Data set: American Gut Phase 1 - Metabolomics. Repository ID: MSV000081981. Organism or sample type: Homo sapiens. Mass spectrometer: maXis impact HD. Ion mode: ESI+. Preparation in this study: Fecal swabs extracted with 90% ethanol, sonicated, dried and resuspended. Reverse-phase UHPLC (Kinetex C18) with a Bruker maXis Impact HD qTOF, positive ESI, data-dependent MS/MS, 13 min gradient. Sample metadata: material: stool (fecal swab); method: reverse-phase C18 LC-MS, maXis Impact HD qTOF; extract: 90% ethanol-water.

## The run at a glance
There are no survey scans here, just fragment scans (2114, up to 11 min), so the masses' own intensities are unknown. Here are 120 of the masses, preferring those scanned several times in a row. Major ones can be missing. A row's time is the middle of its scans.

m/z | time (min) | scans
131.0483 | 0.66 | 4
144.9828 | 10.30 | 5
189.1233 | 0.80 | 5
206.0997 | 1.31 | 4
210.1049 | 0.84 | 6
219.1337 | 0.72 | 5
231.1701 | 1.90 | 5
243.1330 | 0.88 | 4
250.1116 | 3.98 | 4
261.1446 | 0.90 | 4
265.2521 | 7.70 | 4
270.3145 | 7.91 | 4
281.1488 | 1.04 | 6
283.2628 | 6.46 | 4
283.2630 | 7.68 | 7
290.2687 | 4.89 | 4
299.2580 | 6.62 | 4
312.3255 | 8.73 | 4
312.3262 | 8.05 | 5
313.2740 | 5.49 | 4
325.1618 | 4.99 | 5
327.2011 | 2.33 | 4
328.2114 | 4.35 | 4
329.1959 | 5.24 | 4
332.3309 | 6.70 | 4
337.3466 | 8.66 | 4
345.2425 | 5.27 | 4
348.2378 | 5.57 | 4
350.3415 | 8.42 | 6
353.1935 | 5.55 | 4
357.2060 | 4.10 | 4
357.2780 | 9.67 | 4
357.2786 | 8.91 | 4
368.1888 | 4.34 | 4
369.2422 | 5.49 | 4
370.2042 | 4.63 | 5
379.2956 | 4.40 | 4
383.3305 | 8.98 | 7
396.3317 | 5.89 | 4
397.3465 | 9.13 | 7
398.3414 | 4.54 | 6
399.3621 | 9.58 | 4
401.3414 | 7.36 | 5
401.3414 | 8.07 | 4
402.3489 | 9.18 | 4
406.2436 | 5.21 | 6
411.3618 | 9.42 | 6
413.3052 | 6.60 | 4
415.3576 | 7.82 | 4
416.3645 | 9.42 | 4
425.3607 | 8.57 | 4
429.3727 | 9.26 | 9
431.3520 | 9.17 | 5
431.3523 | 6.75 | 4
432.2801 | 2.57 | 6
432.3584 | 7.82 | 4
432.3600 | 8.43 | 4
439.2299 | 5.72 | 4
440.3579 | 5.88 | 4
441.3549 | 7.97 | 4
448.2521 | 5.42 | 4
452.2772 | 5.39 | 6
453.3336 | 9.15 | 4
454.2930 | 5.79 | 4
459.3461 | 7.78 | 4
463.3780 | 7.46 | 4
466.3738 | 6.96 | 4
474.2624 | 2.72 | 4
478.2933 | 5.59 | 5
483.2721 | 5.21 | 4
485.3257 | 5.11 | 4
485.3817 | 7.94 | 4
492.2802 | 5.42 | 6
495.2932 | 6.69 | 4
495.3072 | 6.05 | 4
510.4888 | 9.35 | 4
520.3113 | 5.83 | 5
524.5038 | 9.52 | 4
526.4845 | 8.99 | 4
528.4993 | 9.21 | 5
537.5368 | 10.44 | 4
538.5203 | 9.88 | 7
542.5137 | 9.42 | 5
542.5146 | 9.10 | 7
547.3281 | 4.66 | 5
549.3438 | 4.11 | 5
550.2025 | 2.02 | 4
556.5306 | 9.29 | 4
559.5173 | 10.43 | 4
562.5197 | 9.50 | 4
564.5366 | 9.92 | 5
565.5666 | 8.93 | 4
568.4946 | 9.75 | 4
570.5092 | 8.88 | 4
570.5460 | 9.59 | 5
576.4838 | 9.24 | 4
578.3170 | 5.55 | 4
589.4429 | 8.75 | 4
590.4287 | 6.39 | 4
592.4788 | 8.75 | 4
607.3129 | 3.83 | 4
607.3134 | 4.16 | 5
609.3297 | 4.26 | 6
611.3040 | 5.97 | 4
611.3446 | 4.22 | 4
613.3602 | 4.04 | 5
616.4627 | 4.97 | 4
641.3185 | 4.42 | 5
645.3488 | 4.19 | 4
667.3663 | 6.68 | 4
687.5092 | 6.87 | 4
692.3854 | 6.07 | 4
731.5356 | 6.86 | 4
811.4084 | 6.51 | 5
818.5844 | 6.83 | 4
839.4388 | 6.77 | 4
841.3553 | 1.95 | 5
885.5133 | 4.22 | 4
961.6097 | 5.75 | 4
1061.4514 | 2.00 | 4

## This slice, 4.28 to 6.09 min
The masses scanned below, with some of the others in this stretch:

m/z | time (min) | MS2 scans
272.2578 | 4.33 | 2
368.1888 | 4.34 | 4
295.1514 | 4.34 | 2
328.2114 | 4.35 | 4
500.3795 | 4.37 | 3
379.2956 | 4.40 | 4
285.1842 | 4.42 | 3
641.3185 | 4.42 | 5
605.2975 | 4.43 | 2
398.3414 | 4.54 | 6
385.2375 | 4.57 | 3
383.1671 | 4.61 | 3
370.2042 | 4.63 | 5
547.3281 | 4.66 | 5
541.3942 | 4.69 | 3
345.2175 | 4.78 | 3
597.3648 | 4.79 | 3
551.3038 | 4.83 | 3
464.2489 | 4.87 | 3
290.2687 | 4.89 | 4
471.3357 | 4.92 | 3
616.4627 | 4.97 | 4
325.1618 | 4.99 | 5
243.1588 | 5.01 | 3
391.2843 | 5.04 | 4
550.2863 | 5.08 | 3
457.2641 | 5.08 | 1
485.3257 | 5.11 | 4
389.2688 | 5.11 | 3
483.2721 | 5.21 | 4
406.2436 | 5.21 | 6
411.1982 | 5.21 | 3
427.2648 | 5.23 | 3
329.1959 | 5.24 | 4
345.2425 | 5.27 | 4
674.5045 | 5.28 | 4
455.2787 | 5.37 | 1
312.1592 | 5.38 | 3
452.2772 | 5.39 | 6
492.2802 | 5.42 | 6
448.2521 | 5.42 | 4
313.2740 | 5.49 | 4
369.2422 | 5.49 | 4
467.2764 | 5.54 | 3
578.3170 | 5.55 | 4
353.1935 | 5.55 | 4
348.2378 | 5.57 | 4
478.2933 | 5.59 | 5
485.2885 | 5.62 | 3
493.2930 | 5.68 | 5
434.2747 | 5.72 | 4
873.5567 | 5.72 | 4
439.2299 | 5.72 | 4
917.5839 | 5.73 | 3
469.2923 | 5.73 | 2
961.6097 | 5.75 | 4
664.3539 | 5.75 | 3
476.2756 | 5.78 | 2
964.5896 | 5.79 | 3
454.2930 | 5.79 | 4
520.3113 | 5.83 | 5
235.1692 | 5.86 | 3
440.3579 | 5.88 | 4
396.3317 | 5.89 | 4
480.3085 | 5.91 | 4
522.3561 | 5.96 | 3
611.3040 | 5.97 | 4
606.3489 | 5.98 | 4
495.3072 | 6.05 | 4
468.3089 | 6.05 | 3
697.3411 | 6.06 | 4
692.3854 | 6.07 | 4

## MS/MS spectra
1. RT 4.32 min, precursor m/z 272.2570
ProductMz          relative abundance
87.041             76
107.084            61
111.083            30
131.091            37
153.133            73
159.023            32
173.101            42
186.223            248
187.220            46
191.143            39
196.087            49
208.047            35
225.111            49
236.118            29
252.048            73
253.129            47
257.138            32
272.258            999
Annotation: Ion formula C16H34NO2+; adduct and structure open. A better scan would help confirm this.

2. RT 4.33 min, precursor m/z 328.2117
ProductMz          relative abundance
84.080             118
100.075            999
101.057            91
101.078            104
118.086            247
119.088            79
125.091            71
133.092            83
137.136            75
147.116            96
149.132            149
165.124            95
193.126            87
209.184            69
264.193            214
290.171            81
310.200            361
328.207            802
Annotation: Mass differences fit H2O to 310.200. Tentative formulas, best first: C17H30NO5+, score 0.92. The first would be C17H29NO5 as [M+H]+. Assuming C17H30NO5+: peaks explained: 310.200 C17H28NO4+, 149.132 C11H17+, 147.116 C11H15+, 118.086 C5H12NO2+, 100.075 C5H10NO+, 84.080 C5H10N+.

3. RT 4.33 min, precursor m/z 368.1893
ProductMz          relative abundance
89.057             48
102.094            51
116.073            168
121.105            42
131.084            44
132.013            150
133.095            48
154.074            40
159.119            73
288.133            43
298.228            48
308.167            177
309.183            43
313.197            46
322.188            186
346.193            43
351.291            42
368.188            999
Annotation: Best ion formula, uncertain: C19H30NO4S+. A better scan would help confirm this.

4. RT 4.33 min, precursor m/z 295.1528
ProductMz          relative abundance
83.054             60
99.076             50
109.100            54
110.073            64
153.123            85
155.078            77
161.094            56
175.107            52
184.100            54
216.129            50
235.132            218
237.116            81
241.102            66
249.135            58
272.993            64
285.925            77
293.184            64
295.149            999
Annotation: Mass differences fit C2H4O2 to 235.132. Fragments with one fitting formula: 109.100 C8H13+.

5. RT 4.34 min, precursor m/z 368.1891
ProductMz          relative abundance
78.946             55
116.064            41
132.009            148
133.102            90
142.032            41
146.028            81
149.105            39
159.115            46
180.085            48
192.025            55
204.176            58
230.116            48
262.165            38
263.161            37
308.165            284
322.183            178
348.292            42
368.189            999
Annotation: Best ion formula, uncertain: C19H30NO4S+. A better scan would help confirm this.

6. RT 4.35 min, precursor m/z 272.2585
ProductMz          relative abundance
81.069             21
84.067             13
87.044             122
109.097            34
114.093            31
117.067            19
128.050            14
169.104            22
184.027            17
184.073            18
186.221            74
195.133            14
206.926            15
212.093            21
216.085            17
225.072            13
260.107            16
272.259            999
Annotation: Ion C16H34NO2+, likely [M+H]+ of C16H33NO2; structure open.

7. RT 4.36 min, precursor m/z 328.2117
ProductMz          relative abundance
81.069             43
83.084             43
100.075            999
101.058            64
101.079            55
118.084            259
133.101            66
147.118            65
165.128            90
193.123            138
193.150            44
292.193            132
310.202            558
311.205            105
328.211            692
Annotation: Best ion formula, uncertain: C17H30NO5+. A better scan would help confirm this.
Peak assignments:
- 328.211 precursor
- 310.202 C17H28NO4+
- 165.128 C11H17O+
- 133.101 C10H13+
- 100.075 C5H10NO+
- 81.069 C6H9+

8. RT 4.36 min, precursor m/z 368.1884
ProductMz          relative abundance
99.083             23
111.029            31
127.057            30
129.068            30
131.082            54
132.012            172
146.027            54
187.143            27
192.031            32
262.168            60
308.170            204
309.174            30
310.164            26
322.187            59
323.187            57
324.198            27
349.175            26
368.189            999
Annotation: Ion formula C19H30NO4S+; adduct and structure open. A better scan would help confirm this.

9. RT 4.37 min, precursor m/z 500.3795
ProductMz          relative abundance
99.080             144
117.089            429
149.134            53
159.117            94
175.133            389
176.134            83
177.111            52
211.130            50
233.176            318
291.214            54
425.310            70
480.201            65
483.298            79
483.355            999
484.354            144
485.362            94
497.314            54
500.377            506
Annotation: Likely PPG (8), CC(O)COC(C)COC(C)COC(C)COC(C)COC(C)COC(C)COC(C)CO or a close isomer (C24H50O9, [M+NH4]+).
Ranked candidates for C24H50O9 [M+NH4]+:
- PPG (8), CC(O)COC(C)COC(C)COC(C)COC(C)COC(C)COC(C)COC(C)CO 0.43
- CC(O)COC(C)COC(C)COC(C)COCC(C)OCC(C)OCC(C)OCC(C)O 0.08
- OCCCOCCCOCCCOCCCOCCCOCCCOCCCOCCCO 0.04
- none of these 0.45
Peak assignments:
- 500.377 precursor
- 483.355 C24H51O9+
- 425.310 C21H45O8+
- 233.176 C12H25O4+
- 177.111 C8H17O4+
- 175.133 C9H19O3+
- 159.117 C12H15+
- 99.080 C6H11O+

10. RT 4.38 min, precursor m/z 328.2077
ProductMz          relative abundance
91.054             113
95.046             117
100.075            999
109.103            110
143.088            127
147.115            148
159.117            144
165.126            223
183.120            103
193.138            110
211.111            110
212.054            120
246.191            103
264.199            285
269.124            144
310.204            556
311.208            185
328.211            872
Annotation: Fragments with one fitting formula: 91.054 C7H7+.

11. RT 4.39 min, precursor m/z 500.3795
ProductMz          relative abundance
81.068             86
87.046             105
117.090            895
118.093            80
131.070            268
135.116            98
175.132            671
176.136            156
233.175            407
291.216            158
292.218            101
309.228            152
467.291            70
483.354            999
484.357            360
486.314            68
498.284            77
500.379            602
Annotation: Likely PPG (8), CC(O)COC(C)COC(C)COC(C)COC(C)COC(C)COC(C)COC(C)CO or a close isomer (C24H50O9, [M+NH4]+). Likely class: Organooxygen compounds.
Ranked candidates for C24H50O9 [M+NH4]+:
- PPG (8), CC(O)COC(C)COC(C)COC(C)COC(C)COC(C)COC(C)COC(C)CO 0.43
- CC(O)COC(C)COC(C)COC(C)COCC(C)OCC(C)OCC(C)OCC(C)O 0.08
- OCCCOCCCOCCCOCCCOCCCOCCCOCCCOCCCO 0.04
- none of these 0.45
Peak assignments:
- 500.379 precursor
- 483.354 C24H51O9+
- 309.228 C15H33O6+
- 233.175 C12H25O4+
- 175.132 C9H19O3+
- 135.116 C10H15+
- 131.070 C6H11O3+
- 117.090 C6H13O2+

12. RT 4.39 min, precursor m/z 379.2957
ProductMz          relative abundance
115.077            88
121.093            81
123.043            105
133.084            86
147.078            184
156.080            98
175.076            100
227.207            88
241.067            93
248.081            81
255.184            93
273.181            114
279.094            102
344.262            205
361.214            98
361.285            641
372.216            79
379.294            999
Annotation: Best ion formula, uncertain: C22H39N2O3+.

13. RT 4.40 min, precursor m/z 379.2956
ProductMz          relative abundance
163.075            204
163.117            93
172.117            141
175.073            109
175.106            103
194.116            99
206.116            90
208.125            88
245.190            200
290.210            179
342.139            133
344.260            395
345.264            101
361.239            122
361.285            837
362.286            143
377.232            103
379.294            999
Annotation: Best ion formula, uncertain: C22H39N2O3+.

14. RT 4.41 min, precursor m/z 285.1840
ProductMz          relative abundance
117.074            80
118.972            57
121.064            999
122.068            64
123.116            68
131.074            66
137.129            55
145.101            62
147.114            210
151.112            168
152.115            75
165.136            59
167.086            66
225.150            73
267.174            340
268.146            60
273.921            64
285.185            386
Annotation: Likely Androsta-1,4-Dien-3,17-Dione, CC12C=CC(=O)C=C1CCC1C2CCC2(C)C(=O)CCC12 or a close isomer (C19H24O2, [M+H]+).
Ranked candidates:
- Androsta-1,4-Dien-3,17-Dione, CC12C=CC(=O)C=C1CCC1C2CCC2(C)C(=O)CCC12 as [M+H]+ 0.35
- CC12C=CC(=O)C=C1CCC1C2CCC2(C)C(O)CCC12O as [M+H-H2O]+ 0.18
- CC12CCC3C(CCC4=CC(=O)C=CC43C)C1CC(=O)C2 as [M+H]+ 0.06
- CC12C=CC(=O)C=C1CCC1C2CCC2(C)C(O)CC(O)C12 as [M+H-H2O]+ (in silico) 0.03
- none of these 0.38
Peak assignments:
- 285.185 precursor
- 267.174 C19H23O+
- 167.086 C13H11+
- 151.112 C10H15O+
- 145.101 C11H13+
- 123.116 C9H15+
- 121.064 C8H9O+

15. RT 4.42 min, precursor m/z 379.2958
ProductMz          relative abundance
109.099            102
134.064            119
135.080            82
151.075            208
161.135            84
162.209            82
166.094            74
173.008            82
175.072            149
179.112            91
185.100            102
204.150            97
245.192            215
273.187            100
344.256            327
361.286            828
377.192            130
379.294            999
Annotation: Best ion formula, uncertain: C22H39N2O3+.
Peak assignments:
- 379.294 precursor
- 361.286 C22H37N2O2+
- 344.256 C22H34NO2+
- 204.150 C14H20O+•
- 151.075 C9H11O2+
- 135.080 C9H11O+

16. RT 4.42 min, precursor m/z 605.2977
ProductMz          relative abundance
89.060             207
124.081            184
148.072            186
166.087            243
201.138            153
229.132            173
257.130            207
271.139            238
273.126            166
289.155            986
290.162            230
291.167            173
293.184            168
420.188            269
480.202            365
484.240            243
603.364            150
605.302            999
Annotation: Fragments with one fitting formula: 166.087 C9H12NO2+, 89.060 C4H9O2+. Possible markers: 89.060 (polyethylene glycol unit).

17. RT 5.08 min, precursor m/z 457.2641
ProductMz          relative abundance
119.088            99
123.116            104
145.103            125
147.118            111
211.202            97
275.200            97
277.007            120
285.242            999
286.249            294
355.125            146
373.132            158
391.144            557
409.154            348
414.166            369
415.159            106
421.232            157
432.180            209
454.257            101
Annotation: Fragments with one fitting formula: 123.116 C9H15+.

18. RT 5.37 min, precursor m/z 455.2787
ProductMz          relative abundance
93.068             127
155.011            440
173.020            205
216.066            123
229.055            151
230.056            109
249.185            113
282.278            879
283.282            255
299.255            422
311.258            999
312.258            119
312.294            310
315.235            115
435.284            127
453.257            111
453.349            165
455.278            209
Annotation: Best ion formula, uncertain: C28H39O5+. A better scan would help confirm this. Some main peaks are unassigned, so the spectrum may be mixed.

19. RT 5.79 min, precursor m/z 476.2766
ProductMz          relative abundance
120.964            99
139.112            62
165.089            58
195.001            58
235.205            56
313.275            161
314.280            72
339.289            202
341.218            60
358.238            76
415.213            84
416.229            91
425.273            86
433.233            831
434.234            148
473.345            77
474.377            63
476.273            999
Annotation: A weak lead: LPE 16:0, C21H44NO7P, [M+Na]+.
Peak assignments:
- 476.273 precursor
- 433.233 C19H39NaO7P+
- 235.205 C16H27O+
- 165.089 C8H14NaO2+
- 139.112 C9H15O+

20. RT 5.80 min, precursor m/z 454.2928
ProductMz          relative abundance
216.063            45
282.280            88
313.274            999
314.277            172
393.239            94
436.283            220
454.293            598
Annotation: Elutes with scan 19, and the two masses fit one molecule, C21H44NO7P, as [M+Na]+ there and [M+H]+ here. lysophosphatidylethanolamine; LPE 16:0; C21H44NO7P; [M+H]+.
Peak assignments:
- 454.293 precursor
- 436.283 C21H43NO6P+
- 393.239 C19H38O6P+
- 313.274 C19H37O3+
- 282.280 C18H36NO+
- 216.063 C5H15NO6P+

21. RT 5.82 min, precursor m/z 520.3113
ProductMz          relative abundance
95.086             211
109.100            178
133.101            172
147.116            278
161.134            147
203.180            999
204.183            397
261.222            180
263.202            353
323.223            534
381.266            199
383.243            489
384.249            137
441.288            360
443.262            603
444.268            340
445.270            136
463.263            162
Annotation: Ion formula C25H46NO10+; adduct and structure open. A better scan would help confirm this.
Peak assignments:
- 444.268 C23H40O8+•
- 443.262 C23H39O8+
- 383.243 C21H35O6+
- 323.223 C22H29NO+•
- 261.222 C18H29O+
- 203.180 C15H23+
- 147.116 C11H15+
- 133.101 C10H13+
- 109.100 C8H13+
- 95.086 C7H11+

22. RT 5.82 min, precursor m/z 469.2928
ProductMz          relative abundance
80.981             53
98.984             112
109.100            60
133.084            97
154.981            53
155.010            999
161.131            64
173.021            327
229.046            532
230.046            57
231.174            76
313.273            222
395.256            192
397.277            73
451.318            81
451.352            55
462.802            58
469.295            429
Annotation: A weak lead: LPG O-16:1, C22H45O8P, [M+H]+.
Peak assignments:
- 469.295 precursor
- 395.256 C19H40O6P+
- 313.273 C19H37O3+
- 231.174 C16H23O+
- 229.046 C6H14O7P+
- 173.021 C3H10O6P+
- 161.131 C12H17+
- 155.010 C3H8O5P+
- 109.100 C8H13+
- 98.984 H4O4P+

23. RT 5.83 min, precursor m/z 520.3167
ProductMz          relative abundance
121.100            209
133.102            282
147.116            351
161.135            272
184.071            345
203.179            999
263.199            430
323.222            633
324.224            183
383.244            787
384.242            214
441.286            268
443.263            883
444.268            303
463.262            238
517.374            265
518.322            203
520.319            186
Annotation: Fragments with one fitting formula: 147.116 C11H15+, 133.102 C10H13+.

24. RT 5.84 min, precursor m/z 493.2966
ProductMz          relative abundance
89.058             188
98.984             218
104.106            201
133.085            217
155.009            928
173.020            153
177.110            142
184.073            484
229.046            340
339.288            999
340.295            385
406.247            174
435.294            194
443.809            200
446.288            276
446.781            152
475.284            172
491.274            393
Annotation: Mass differences fit H2O to 475.284.

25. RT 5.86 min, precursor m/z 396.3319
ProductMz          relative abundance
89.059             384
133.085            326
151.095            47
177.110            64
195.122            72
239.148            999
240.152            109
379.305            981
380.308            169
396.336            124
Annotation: [M+NH4]+ of C20H42O6; a weak lead is 2-[2-[2-[2-(2-decoxyethoxy)ethoxy]ethoxy]ethoxy]ethanol, CCCCCCCCCCOCCOCCOCCOCCOCCO or something close to it. Likely class: Organooxygen compounds.
Peak assignments:
- 379.305 C20H43O6+
- 239.148 C10H23O6+
- 195.122 C8H19O5+
- 133.085 C6H13O3+
- 89.059 C4H9O2+

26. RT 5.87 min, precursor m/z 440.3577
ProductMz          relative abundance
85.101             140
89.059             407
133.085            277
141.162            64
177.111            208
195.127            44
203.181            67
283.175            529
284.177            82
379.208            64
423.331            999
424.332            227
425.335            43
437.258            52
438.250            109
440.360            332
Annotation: Ion C22H50NO7+, likely [M+NH4]+ of C22H46O7; structure open. A better scan would help confirm this.
Ranked candidates for C22H46O7 [M+NH4]+:
- CCCCCCCCCCOCCOCCOCCOCCOCCOCCO 0.37
- CCCCCCCCC(C)OCCOCCOCCOCCOCCOCCO (in silico) 0.04
- CCCCCC(CCC)COCCOCCOCCOCCOCCOCCO 0.04
- none of these 0.55
Peak assignments:
- 440.360 precursor
- 423.331 C22H47O7+
- 283.175 C12H27O7+
- 177.111 C8H17O4+
- 89.059 C4H9O2+
- 85.101 C6H13+

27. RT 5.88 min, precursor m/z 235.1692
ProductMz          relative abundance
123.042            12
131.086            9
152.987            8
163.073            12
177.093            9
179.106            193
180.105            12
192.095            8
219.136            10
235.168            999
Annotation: [M+H]+ of C15H22O2, probably 3,5-Ditert-butyl-4-hydroxybenzaldehyde, CC(C)(C)c1cc(C=O)cc(C(C)(C)C)c1O. A better scan would help confirm this.
Ranked candidates for C15H22O2 [M+H]+:
- 3,5-Ditert-butyl-4-hydroxybenzaldehyde, CC(C)(C)c1cc(C=O)cc(C(C)(C)C)c1O 0.74
- 3,5-Di-tert-butylsalicylaldehyde, CC(C)(C)c1cc(C=O)c(O)c(C(C)(C)C)c1 0.11
- none of these 0.15
Peak assignments:
- 235.168 precursor
- 179.106 C11H15O2+ (piece *c1cc(C=O)cc(C(C)(C)C)c1O)

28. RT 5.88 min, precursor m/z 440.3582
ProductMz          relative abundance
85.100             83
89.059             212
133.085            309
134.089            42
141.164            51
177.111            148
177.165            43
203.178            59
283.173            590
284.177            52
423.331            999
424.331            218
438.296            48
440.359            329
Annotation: [M+NH4]+ of C22H46O7; a weak lead is CCCCCCCCCCOCCOCCOCCOCCOCCOCCO or something close to it. Likely class: Organooxygen compounds.
Peak assignments:
- 440.359 precursor
- 423.331 C22H47O7+
- 283.173 C12H27O7+
- 203.178 C15H23+
- 177.111 C8H17O4+
- 141.164 C10H21+
- 89.059 C4H9O2+
- 85.100 C6H13+

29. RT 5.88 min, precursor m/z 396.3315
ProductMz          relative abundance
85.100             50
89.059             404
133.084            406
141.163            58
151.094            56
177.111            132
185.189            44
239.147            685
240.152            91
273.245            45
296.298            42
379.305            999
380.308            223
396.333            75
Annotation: [M+NH4]+ of C20H42O6; a weak lead is 2-[2-[2-[2-(2-decoxyethoxy)ethoxy]ethoxy]ethoxy]ethanol, CCCCCCCCCCOCCOCCOCCOCCOCCO or something close to it.
Ranked candidates for C20H42O6 [M+NH4]+:
- 2-[2-[2-[2-(2-decoxyethoxy)ethoxy]ethoxy]ethoxy]ethanol, CCCCCCCCCCOCCOCCOCCOCCOCCO 0.35
- CC(C)CCCCCCCOCCOCCOCCOCCOCCO 0.11
- CCCCCCC(C)CCOCCOCCOCCOCCOCCO 0.05
- CCCCC(C)CCCCOCCOCCOCCOCCOCCO 0.05
- CCCCCCCC(C)COCCOCCOCCOCCOCCO 0.05
- none of these 0.39
Peak assignments:
- 396.333 precursor
- 379.305 C20H43O6+
- 239.147 C10H23O6+
- 185.189 C12H25O+
- 177.111 C8H17O4+
- 141.163 C10H21+
- 89.059 C4H9O2+
- 85.100 C6H13+

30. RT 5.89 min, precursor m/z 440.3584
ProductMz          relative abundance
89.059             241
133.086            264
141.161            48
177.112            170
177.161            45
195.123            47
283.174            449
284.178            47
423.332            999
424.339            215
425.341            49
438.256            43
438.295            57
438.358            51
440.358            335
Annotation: [M+NH4]+ of C22H46O7; a weak lead is CCCCCCCCCCOCCOCCOCCOCCOCCOCCO or something close to it.
Peak assignments:
- 440.358 precursor
- 423.332 C22H47O7+
- 283.174 C12H27O7+
- 195.123 C8H19O5+
- 177.112 C8H17O4+
- 133.086 C6H13O3+
- 89.059 C4H9O2+

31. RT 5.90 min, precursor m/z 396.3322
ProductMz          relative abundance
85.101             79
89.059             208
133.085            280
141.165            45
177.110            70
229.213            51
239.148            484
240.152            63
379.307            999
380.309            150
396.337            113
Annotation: [M+NH4]+ of C20H42O6; a weak lead is 2-[2-[2-[2-(2-decoxyethoxy)ethoxy]ethoxy]ethoxy]ethanol, CCCCCCCCCCOCCOCCOCCOCCOCCO or something close to it. Likely class: Organooxygen compounds.
Peak assignments:
- 379.307 C20H43O6+
- 239.148 C10H23O6+
- 133.085 C6H13O3+
- 89.059 C4H9O2+
- 85.101 C6H13+

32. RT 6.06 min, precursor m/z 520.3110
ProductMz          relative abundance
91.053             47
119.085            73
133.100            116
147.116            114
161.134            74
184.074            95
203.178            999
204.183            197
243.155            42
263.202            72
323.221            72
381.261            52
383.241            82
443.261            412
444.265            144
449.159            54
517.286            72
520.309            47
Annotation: Best ion formula, uncertain: C25H46NO10+.
Peak assignments:
- 520.309 precursor
- 443.261 C23H39O8+
- 383.241 C21H35O6+
- 381.261 C22H37O5+
- 323.221 C19H31O4+
- 203.178 C15H23+
- 147.116 C11H15+
- 133.100 C10H13+
- 119.085 C9H11+
- 91.053 C7H7+

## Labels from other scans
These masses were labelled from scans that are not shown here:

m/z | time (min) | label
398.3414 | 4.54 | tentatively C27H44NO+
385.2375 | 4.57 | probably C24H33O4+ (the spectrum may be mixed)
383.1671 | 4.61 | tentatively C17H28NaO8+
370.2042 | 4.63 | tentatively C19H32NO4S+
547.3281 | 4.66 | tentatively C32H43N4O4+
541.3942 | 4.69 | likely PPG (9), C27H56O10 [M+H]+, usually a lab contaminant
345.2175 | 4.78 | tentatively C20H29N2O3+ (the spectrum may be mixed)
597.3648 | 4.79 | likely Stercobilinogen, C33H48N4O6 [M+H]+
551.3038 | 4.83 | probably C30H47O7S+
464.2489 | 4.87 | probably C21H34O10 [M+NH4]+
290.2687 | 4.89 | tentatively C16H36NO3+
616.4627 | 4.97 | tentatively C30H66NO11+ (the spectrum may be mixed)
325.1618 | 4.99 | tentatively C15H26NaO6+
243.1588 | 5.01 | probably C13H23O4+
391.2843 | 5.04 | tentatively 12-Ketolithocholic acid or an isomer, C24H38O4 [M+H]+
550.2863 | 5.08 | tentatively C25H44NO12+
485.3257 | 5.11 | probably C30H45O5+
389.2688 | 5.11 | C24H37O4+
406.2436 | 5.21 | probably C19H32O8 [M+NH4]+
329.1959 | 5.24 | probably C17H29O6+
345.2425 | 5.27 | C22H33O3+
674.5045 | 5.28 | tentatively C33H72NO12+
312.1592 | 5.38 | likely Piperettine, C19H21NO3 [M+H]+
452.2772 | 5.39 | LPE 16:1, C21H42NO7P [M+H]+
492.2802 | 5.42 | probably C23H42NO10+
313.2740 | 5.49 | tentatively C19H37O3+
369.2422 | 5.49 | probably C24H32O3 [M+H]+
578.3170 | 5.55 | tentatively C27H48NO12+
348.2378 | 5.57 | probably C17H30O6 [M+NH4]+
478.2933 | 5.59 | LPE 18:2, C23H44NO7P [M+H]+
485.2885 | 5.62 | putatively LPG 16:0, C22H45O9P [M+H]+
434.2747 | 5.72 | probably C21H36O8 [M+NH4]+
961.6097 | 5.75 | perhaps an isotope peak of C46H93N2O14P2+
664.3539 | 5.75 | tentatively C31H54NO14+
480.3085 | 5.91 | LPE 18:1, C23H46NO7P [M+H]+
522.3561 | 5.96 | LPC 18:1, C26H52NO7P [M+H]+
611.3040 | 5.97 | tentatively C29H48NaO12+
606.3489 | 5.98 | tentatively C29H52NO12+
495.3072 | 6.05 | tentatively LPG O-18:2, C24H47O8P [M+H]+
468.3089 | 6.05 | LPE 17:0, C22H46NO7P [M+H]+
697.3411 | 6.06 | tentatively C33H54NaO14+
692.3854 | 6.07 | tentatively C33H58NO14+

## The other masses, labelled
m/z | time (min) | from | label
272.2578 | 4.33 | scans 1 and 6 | probably C16H33NO2 [M+H]+
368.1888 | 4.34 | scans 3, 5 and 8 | tentatively C19H30NO4S+
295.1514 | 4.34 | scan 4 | not assigned
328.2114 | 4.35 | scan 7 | tentatively C17H30NO5+
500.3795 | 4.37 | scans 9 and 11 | likely PPG (8) or an isomer, C24H50O9 [M+NH4]+, usually a lab contaminant
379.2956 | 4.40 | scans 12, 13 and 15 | tentatively C22H39N2O3+
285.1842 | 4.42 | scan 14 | likely Androsta-1,4-Dien-3,17-Dione or an isomer, C19H24O2 [M+H]+
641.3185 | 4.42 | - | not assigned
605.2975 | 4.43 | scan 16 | not assigned
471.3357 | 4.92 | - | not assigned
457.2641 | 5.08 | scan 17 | not assigned
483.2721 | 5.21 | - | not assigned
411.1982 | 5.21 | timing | probably [M+Na]+ of the molecule that gives 406.2436 (C19H32O8)
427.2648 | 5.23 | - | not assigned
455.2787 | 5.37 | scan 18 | tentatively C28H39O5+ (the spectrum may be mixed)
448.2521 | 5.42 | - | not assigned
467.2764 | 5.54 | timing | probably [M+H-H2O]+ of the molecule that gives 485.2885 (putatively LPG 16:0)
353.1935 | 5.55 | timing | probably [M+Na]+ of the molecule that gives 348.2378 (C17H30O6)
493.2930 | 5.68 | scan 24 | not assigned
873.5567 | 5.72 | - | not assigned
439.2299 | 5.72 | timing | probably [M+Na]+ of the molecule that gives 434.2747 (C21H36O8)
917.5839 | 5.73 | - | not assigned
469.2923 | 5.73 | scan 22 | tentatively LPG O-16:1, C22H45O8P [M+H]+
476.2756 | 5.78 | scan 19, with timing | probably [M+Na]+ of the molecule that gives 454.2930 (LPE 16:0)
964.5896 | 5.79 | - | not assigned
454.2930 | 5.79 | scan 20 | LPE 16:0, C21H44NO7P [M+H]+
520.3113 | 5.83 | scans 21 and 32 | probably C25H46NO10+
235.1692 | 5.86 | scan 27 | likely 3,5-Ditert-butyl-4-hydroxybenzaldehyde, C15H22O2 [M+H]+, usually a lab contaminant
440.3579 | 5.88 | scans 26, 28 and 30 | tentatively CCCCCCCCCCOCCOCCOCCOCCOCCOCCO or an isomer, C22H46O7 [M+NH4]+, usually a lab contaminant
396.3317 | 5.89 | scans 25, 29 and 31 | tentatively 2-[2-[2-[2-(2-decoxyethoxy)ethoxy]ethoxy]ethoxy]ethanol or an isomer, C20H42O6 [M+NH4]+, usually a lab contaminant

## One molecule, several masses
- At 5.21 min, 2 masses probably come from one molecule, C19H32O8: 406.2436 [M+NH4]+ and 411.1982 [M+Na]+.
- At 5.57 min, 2 masses probably come from one molecule, C17H30O6: 348.2378 [M+NH4]+ and 353.1935 [M+Na]+.
- At 5.62 min, 2 masses probably come from one molecule, putatively LPG 16:0 (C22H45O9P): 485.2885 [M+H]+ and 467.2764 [M+H-H2O]+.
- At 5.72 min, 2 masses probably come from one molecule, C21H36O8: 434.2747 [M+NH4]+ and 439.2299 [M+Na]+.
- At 5.79 min, 2 masses probably come from one molecule, LPE 16:0 (C21H44NO7P): 454.2930 [M+H]+ and 476.2756 [M+Na]+.